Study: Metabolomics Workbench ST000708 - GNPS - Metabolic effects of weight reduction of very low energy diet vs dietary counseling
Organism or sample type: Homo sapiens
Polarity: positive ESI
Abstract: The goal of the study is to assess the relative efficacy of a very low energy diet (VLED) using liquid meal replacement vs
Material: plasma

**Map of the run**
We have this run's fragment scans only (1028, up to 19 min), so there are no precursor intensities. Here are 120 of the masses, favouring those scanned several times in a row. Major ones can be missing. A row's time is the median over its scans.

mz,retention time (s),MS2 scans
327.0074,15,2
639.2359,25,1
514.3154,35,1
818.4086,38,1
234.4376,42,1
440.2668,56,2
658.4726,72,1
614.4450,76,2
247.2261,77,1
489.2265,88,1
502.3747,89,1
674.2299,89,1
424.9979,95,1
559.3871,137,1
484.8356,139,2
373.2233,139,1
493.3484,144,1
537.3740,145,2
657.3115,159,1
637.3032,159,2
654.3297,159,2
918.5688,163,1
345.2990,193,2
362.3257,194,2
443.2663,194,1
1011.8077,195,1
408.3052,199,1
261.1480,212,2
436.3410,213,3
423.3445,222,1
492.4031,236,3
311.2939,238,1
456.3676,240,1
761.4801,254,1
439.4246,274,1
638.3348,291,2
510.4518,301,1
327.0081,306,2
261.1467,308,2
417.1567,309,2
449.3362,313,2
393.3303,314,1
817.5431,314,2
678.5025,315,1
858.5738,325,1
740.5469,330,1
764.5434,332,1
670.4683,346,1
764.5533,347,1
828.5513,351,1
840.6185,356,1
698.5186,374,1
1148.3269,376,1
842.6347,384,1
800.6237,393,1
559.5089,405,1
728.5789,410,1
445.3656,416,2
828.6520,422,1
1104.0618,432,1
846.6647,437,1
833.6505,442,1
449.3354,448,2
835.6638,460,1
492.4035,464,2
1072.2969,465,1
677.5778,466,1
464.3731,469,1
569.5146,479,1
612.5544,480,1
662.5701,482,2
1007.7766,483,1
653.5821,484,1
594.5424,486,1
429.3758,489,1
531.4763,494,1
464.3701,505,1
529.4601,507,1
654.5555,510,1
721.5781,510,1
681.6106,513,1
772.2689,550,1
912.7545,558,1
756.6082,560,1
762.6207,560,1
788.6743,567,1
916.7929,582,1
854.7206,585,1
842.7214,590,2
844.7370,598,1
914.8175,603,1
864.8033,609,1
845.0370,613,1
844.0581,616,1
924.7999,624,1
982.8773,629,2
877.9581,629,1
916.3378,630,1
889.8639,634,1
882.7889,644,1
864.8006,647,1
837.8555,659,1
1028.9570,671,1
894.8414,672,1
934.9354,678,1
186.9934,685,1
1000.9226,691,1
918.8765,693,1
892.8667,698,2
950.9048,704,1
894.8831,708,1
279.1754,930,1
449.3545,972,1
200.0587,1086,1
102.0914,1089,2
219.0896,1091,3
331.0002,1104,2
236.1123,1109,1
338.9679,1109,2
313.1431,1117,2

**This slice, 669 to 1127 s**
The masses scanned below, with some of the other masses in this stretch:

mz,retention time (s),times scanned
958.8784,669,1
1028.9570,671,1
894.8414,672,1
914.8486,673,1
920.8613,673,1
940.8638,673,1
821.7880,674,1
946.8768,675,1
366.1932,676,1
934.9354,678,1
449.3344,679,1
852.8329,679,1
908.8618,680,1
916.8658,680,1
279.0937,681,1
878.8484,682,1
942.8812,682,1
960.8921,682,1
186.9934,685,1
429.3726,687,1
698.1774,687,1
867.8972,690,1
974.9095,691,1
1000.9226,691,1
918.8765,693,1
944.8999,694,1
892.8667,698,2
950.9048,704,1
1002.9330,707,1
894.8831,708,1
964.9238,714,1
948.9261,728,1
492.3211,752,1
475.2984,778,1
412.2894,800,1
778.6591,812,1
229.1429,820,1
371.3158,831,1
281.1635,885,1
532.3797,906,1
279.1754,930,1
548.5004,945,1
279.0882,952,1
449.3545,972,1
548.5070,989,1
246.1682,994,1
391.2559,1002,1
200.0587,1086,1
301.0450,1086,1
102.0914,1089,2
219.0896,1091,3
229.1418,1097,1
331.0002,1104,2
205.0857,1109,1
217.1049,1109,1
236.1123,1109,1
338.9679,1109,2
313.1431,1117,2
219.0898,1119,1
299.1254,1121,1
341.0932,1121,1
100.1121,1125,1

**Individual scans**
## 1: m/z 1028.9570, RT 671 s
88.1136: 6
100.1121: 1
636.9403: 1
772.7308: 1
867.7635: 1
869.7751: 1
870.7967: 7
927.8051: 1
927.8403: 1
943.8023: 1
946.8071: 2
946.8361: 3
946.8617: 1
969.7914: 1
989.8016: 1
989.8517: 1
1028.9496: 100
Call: Ion formula probably C66H126NO6+.

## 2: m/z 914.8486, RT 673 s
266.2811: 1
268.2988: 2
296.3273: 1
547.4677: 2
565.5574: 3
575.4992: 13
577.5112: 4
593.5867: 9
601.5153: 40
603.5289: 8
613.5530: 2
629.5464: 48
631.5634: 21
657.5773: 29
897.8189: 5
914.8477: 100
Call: Ion C59H112NO5+, likely [M+NH4]+ of C59H108O5; structure open. (p = 0.89). Likely class: Glycerolipids.
Annotated peaks: 575.4992: C37H67O4+; 593.5867: C39H77O3+; 601.5153: C39H69O4+; 603.5289: C39H71O4+; 613.5530: C41H73O3+; 629.5464: C41H73O4+; 631.5634: C41H75O4+; 657.5773: C43H77O4+; 897.8189: C59H109O5+ (NH3 lost); 914.8477: precursor

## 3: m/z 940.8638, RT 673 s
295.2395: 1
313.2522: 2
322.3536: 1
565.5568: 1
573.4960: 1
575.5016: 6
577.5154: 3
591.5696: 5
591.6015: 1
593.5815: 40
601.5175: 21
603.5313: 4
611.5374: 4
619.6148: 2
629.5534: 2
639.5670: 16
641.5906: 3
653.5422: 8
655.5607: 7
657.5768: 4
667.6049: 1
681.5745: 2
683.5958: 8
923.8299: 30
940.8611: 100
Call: Ion C61H114NO5+, likely [M+NH4]+ of C61H110O5; structure open. (p = 0.98). Likely class: Glycerolipids.
Annotated peaks: 313.2522: C22H33O+; 575.5016: C37H67O4+; 577.5154: C37H69O4+; 591.5696: C39H75O3+; 593.5815: C39H77O3+; 601.5175: C39H69O4+; 603.5313: C39H71O4+; 611.5374: C41H71O3+; 619.6148: C45H79+; 639.5670: C43H75O3+; 655.5607: C43H75O4+; 657.5768: C43H77O4+; 683.5958: C45H79O4+; 940.8611: precursor

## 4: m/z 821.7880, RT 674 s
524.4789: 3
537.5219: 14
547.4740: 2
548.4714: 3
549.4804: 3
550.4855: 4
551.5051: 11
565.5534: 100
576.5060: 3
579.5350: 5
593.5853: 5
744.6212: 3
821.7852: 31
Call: Ion formula probably C53H105O5+.
Annotated peaks: 537.5219: C35H69O3+; 551.5051: C35H67O4+; 565.5534: C37H73O3+; 579.5350: C37H71O4+; 593.5853: C39H77O3+; 821.7852: precursor

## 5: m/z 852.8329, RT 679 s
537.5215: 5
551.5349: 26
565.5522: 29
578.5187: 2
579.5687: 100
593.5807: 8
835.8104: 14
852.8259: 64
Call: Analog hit: TG O-52:1 | [M+NH4]+ | delta -12.0000 | -C. So [M+NH4]+ of C54H106O5. The scaffold is a hypothesis.
Annotated peaks: 551.5349: C36H71O3+; 565.5522: C37H73O3+; 579.5687: C38H75O3+; 835.8104: C54H107O5+ (NH3 lost); 852.8259: precursor

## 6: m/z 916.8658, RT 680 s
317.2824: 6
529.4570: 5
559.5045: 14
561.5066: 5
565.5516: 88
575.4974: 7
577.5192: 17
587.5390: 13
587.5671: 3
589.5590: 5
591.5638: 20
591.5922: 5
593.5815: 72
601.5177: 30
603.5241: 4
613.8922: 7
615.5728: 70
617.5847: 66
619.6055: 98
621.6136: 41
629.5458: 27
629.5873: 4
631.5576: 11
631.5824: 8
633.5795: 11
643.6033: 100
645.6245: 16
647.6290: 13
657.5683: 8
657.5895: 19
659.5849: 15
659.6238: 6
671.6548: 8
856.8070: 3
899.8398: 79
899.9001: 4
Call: Ion C59H114NO5+, likely [M+NH4]+ of C59H110O5; structure open. (p = 0.82).
Annotated peaks: 317.2824: C22H37O+; 559.5045: C37H67O3+; 565.5516: C37H73O3+; 577.5192: C37H69O4+; 587.5390: C39H71O3+; 593.5815: C39H77O3+; 615.5728: C41H75O3+; 617.5847: C41H77O3+; 621.6136: C41H81O3+; 633.5795: C41H77O4+; 643.6033: C43H79O3+; 647.6290: C43H83O3+; 659.5849: C42H77NO4+•; 671.6548: C42H87O5+; 899.8398: C59H111O5+ (NH3 lost)

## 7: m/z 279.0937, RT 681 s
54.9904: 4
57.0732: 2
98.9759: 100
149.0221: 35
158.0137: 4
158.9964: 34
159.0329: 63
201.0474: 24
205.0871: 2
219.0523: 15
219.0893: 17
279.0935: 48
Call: Composition C18H16OP+; not identified further. Some main peaks are unassigned, so the spectrum may be mixed.

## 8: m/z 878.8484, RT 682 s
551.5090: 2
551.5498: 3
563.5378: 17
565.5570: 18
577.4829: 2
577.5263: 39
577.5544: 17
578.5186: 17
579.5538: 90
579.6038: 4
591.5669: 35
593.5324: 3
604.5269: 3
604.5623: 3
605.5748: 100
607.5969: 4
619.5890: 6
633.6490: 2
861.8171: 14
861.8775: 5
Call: Ion formula probably C56H112NO5+. A better scan would help confirm this. (p = 0.77).
Annotated peaks: 563.5378: C37H71O3+; 565.5570: C37H73O3+; 577.5544: C38H73O3+; 579.6038: C39H79O2+; 591.5669: C39H75O3+

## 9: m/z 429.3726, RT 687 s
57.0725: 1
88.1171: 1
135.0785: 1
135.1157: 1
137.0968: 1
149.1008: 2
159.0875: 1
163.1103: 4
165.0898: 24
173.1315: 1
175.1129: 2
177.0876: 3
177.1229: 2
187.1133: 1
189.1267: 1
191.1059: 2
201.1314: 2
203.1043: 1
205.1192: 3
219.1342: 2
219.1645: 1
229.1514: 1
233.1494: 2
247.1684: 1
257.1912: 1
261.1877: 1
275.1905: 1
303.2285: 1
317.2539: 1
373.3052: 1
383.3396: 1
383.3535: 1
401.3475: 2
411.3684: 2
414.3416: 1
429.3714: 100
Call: Composition C29H49O2+; not identified further. (p = 0.97). Likely class: Prenol lipids. A better scan would help confirm this.
Annotated peaks: 137.0968: C9H13O+; 163.1103: C11H15O+; 165.0898: C10H13O2+; 173.1315: C13H17+; 191.1059: C12H15O2+; 429.3714: precursor
Possible structures for C29H48O2 [M+H]+ (probability): Cc1c(C)c2c(c(C)c1O)C=CC(C)(CCCC(C)CCCC(C)CCCC(C)C)O2, p=24%; C=C(C)C(CCC(C)CCCC(C)C)CCC1(C)CCc2c(C)c(O)c(C)c(C)c2O1, p=4%; other, p=72%

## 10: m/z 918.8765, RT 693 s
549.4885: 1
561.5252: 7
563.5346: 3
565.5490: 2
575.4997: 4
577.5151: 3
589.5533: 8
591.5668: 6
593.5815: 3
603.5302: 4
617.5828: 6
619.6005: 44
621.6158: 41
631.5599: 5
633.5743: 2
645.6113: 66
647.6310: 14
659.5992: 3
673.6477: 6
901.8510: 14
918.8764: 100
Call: Composition C59H116NO5+; not identified further. (p = 0.99). Likely class: Glycerolipids.
Annotated peaks: 561.5252: C37H69O3+; 563.5346: C37H71O3+; 577.5151: C37H69O4+; 589.5533: C39H73O3+; 591.5668: C39H75O3+; 593.5815: C39H77O3+; 617.5828: C41H77O3+; 619.6005: C41H79O3+; 621.6158: C41H81O3+; 647.6310: C43H83O3+; 673.6477: C45H85O3+; 901.8510: C59H113O5+ (NH3 lost); 918.8764: precursor

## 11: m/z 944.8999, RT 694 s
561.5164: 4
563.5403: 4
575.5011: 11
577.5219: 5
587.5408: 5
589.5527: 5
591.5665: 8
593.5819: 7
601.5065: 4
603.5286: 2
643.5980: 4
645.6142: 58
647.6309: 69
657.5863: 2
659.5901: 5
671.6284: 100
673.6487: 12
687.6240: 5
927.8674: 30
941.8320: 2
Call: Ion formula probably C61H118NO5+.
Annotated peaks: 575.5011: C37H67O4+; 587.5408: C39H71O3+; 589.5527: C39H73O3+; 591.5665: C39H75O3+; 593.5819: C39H77O3+; 643.5980: C43H79O3+; 645.6142: C43H81O3+; 647.6309: C43H83O3+; 671.6284: C45H83O3+; 673.6487: C45H85O3+; 687.6240: C45H83O4+; 927.8674: C61H115O5+ (NH3 lost)

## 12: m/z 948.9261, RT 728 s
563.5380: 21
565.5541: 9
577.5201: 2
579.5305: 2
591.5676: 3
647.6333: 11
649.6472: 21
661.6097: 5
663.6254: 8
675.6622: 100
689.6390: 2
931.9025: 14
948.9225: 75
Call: Ion formula probably C61H122NO5+.
Annotated peaks: 563.5380: C37H71O3+; 565.5541: C37H73O3+; 647.6333: C43H83O3+; 649.6472: C43H85O3+; 663.6254: C43H83O4+; 675.6622: C45H87O3+; 931.9025: C61H119O5+ (NH3 lost); 948.9225: precursor

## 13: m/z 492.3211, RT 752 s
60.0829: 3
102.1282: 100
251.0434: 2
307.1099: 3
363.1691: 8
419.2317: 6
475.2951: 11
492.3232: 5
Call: Precursor loses NH3 to 475.2951. Candidate ion formulas, none certain: C30H42N3O3+ 0.76. Under C30H42N3O3+: assigned product ions: 475.2951 C30H39N2O3+, 419.2317 C26H31N2O3+, 363.1691 C22H23N2O3+, 102.1282 C6H16N+. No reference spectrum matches.

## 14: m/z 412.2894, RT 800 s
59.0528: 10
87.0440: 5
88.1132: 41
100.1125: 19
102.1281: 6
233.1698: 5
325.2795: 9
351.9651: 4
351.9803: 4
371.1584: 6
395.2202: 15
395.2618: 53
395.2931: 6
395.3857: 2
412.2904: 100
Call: Precursor loses NH3 to 395.2618. Fragments with one fitting formula: 102.1281 C6H16N+, 100.1125 C6H14N+, 87.0440 C4H7O2+. No confident formula. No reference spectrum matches.

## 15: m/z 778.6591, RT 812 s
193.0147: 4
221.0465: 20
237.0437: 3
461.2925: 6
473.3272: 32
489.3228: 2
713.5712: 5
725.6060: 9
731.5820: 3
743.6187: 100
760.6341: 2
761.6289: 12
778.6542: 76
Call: Precursor loses NH3 to 761.6289, H2O + NH3 to 743.6187. No confident formula. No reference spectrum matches.

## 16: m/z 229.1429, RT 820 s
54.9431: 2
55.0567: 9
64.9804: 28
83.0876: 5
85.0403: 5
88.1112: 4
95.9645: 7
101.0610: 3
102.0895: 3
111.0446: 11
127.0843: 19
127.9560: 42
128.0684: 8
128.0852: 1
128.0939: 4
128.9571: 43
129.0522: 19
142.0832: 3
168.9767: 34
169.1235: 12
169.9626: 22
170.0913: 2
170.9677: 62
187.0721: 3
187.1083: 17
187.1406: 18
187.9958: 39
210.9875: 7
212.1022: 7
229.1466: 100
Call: Fragments with one fitting formula: 111.0446 C6H7O2+, 88.1112 C5H14N+. No confident formula. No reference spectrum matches.

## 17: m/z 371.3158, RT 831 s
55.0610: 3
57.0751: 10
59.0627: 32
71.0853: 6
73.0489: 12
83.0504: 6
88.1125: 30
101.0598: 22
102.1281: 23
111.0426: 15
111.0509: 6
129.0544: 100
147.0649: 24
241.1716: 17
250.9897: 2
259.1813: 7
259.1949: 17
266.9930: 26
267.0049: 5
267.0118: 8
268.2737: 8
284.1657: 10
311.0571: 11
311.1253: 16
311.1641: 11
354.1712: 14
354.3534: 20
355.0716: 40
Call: Fragments with one fitting formula: 102.1281 C6H16N+, 88.1125 C5H14N+, 71.0853 C5H11+. No confident formula. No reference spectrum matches.

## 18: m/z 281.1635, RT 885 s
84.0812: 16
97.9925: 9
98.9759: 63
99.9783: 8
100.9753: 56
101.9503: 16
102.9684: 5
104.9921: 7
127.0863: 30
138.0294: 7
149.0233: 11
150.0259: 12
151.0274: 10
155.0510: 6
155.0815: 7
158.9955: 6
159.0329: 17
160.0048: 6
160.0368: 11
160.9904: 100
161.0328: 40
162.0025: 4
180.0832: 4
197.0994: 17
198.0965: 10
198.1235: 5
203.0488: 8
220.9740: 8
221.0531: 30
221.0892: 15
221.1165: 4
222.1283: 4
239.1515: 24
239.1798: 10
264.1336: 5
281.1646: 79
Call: Precursor loses C2H2O to 239.1515. Fragments with one fitting formula: 84.0812 C5H10N+. Often a marker: 84.0812 (lysine or pipecolate immonium); isomers are possible. No confident formula. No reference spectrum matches.

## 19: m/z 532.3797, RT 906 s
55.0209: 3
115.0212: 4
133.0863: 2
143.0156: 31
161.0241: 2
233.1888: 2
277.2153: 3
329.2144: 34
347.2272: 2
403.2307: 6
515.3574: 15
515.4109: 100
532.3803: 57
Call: Ion formula probably C28H54NO8+.

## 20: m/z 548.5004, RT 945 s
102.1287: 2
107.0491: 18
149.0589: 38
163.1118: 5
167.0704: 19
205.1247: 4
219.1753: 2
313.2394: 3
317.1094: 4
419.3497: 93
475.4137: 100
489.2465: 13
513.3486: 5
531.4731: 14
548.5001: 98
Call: [M+NH4]+ of C35H62O3; probably Irganox 1076, CCCCCCCCCCCCCCCCCCOC(=O)CCc1cc(C(C)(C)C)c(O)c(C(C)(C)C)c1 or a near isomer. (p = 0.87). Likely class: Fatty Acyls.
Annotated peaks: 107.0491: C7H7O+; 149.0589: C9H9O2+; 163.1118: C11H15O+; 167.0704: C9H11O3+; 419.3497: C27H47O3+; 475.4137: C31H55O3+ (C4H11N lost); 531.4731: C35H63O3+ (NH3 lost); 548.5001: precursor
Possible structures for C35H62O3 [M+NH4]+ (probability): Irganox 1076, CCCCCCCCCCCCCCCCCCOC(=O)CCc1cc(C(C)(C)C)c(O)c(C(C)(C)C)c1, p=39%; octadecyl 3-(2,3-ditert-butyl-4-hydroxyphenyl)propanoate, CCCCCCCCCCCCCCCCCCOC(=O)CCc1ccc(O)c(C(C)(C)C)c1C(C)(C)C, p=3%; other, p=58%

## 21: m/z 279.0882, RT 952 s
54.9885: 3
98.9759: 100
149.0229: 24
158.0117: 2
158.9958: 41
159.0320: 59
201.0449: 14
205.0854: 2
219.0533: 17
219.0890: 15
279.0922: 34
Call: Reads as metal adduct ion. (p = 0.56)

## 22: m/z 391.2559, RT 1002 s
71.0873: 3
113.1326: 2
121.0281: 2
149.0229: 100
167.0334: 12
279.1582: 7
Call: Candidate ion formulas, none certain: C22H35N2O4+ 0.11. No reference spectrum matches.

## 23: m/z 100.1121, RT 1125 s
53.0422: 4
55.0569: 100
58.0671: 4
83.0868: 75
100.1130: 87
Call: Composition C6H14N+; not identified further.

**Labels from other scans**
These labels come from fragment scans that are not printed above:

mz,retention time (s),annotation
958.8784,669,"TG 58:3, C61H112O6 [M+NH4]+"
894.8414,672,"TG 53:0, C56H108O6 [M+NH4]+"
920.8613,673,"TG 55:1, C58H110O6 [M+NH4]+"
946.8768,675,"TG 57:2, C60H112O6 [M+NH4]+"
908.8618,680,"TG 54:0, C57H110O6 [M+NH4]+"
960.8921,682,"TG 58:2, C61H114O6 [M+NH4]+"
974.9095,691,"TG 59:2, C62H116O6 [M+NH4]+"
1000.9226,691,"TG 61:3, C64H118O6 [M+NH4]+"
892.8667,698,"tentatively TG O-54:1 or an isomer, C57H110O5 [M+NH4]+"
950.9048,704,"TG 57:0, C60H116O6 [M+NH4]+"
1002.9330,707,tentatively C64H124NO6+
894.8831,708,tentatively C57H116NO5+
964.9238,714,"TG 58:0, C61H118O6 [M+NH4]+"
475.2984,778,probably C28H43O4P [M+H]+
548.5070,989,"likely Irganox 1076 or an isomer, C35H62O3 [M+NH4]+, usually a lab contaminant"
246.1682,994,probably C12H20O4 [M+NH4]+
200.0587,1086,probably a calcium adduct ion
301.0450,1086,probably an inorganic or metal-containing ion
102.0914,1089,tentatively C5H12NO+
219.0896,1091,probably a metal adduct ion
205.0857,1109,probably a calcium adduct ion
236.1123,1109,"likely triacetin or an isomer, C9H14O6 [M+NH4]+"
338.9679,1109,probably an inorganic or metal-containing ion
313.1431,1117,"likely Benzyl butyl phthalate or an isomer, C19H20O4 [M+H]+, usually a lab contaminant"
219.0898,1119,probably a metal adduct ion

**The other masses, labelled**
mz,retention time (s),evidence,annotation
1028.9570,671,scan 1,tentatively C66H126NO6+
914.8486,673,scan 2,probably C59H108O5 [M+NH4]+
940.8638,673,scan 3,probably C61H110O5 [M+NH4]+
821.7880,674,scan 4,tentatively C53H105O5+
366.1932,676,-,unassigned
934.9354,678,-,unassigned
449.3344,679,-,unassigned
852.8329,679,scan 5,probably C54H106O5 [M+NH4]+
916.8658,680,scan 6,probably C59H110O5 [M+NH4]+
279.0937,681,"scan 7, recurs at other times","probably C18H16OP+ (the spectrum may be mixed) (perhaps background, or a peak's tail)"
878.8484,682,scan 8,tentatively C56H112NO5+
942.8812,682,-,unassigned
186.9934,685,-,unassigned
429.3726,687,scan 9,probably C29H49O2+
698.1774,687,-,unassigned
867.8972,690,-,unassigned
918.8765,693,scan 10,C59H116NO5+
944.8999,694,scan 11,tentatively C61H118NO5+
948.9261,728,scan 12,tentatively C61H122NO5+
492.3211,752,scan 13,unassigned
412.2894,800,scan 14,unassigned
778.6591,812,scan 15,unassigned
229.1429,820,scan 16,unassigned
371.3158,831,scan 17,unassigned
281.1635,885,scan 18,unassigned
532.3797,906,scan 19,tentatively C28H54NO8+
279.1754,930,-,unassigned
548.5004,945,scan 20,"likely Irganox 1076 or an isomer, C35H62O3 [M+NH4]+, usually a lab contaminant"
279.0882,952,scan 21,probably a metal adduct ion
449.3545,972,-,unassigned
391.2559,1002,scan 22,unassigned
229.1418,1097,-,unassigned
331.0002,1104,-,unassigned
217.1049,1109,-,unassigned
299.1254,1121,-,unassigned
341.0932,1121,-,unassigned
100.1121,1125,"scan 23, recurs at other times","probably C6H14N+ (perhaps background, or a peak's tail)"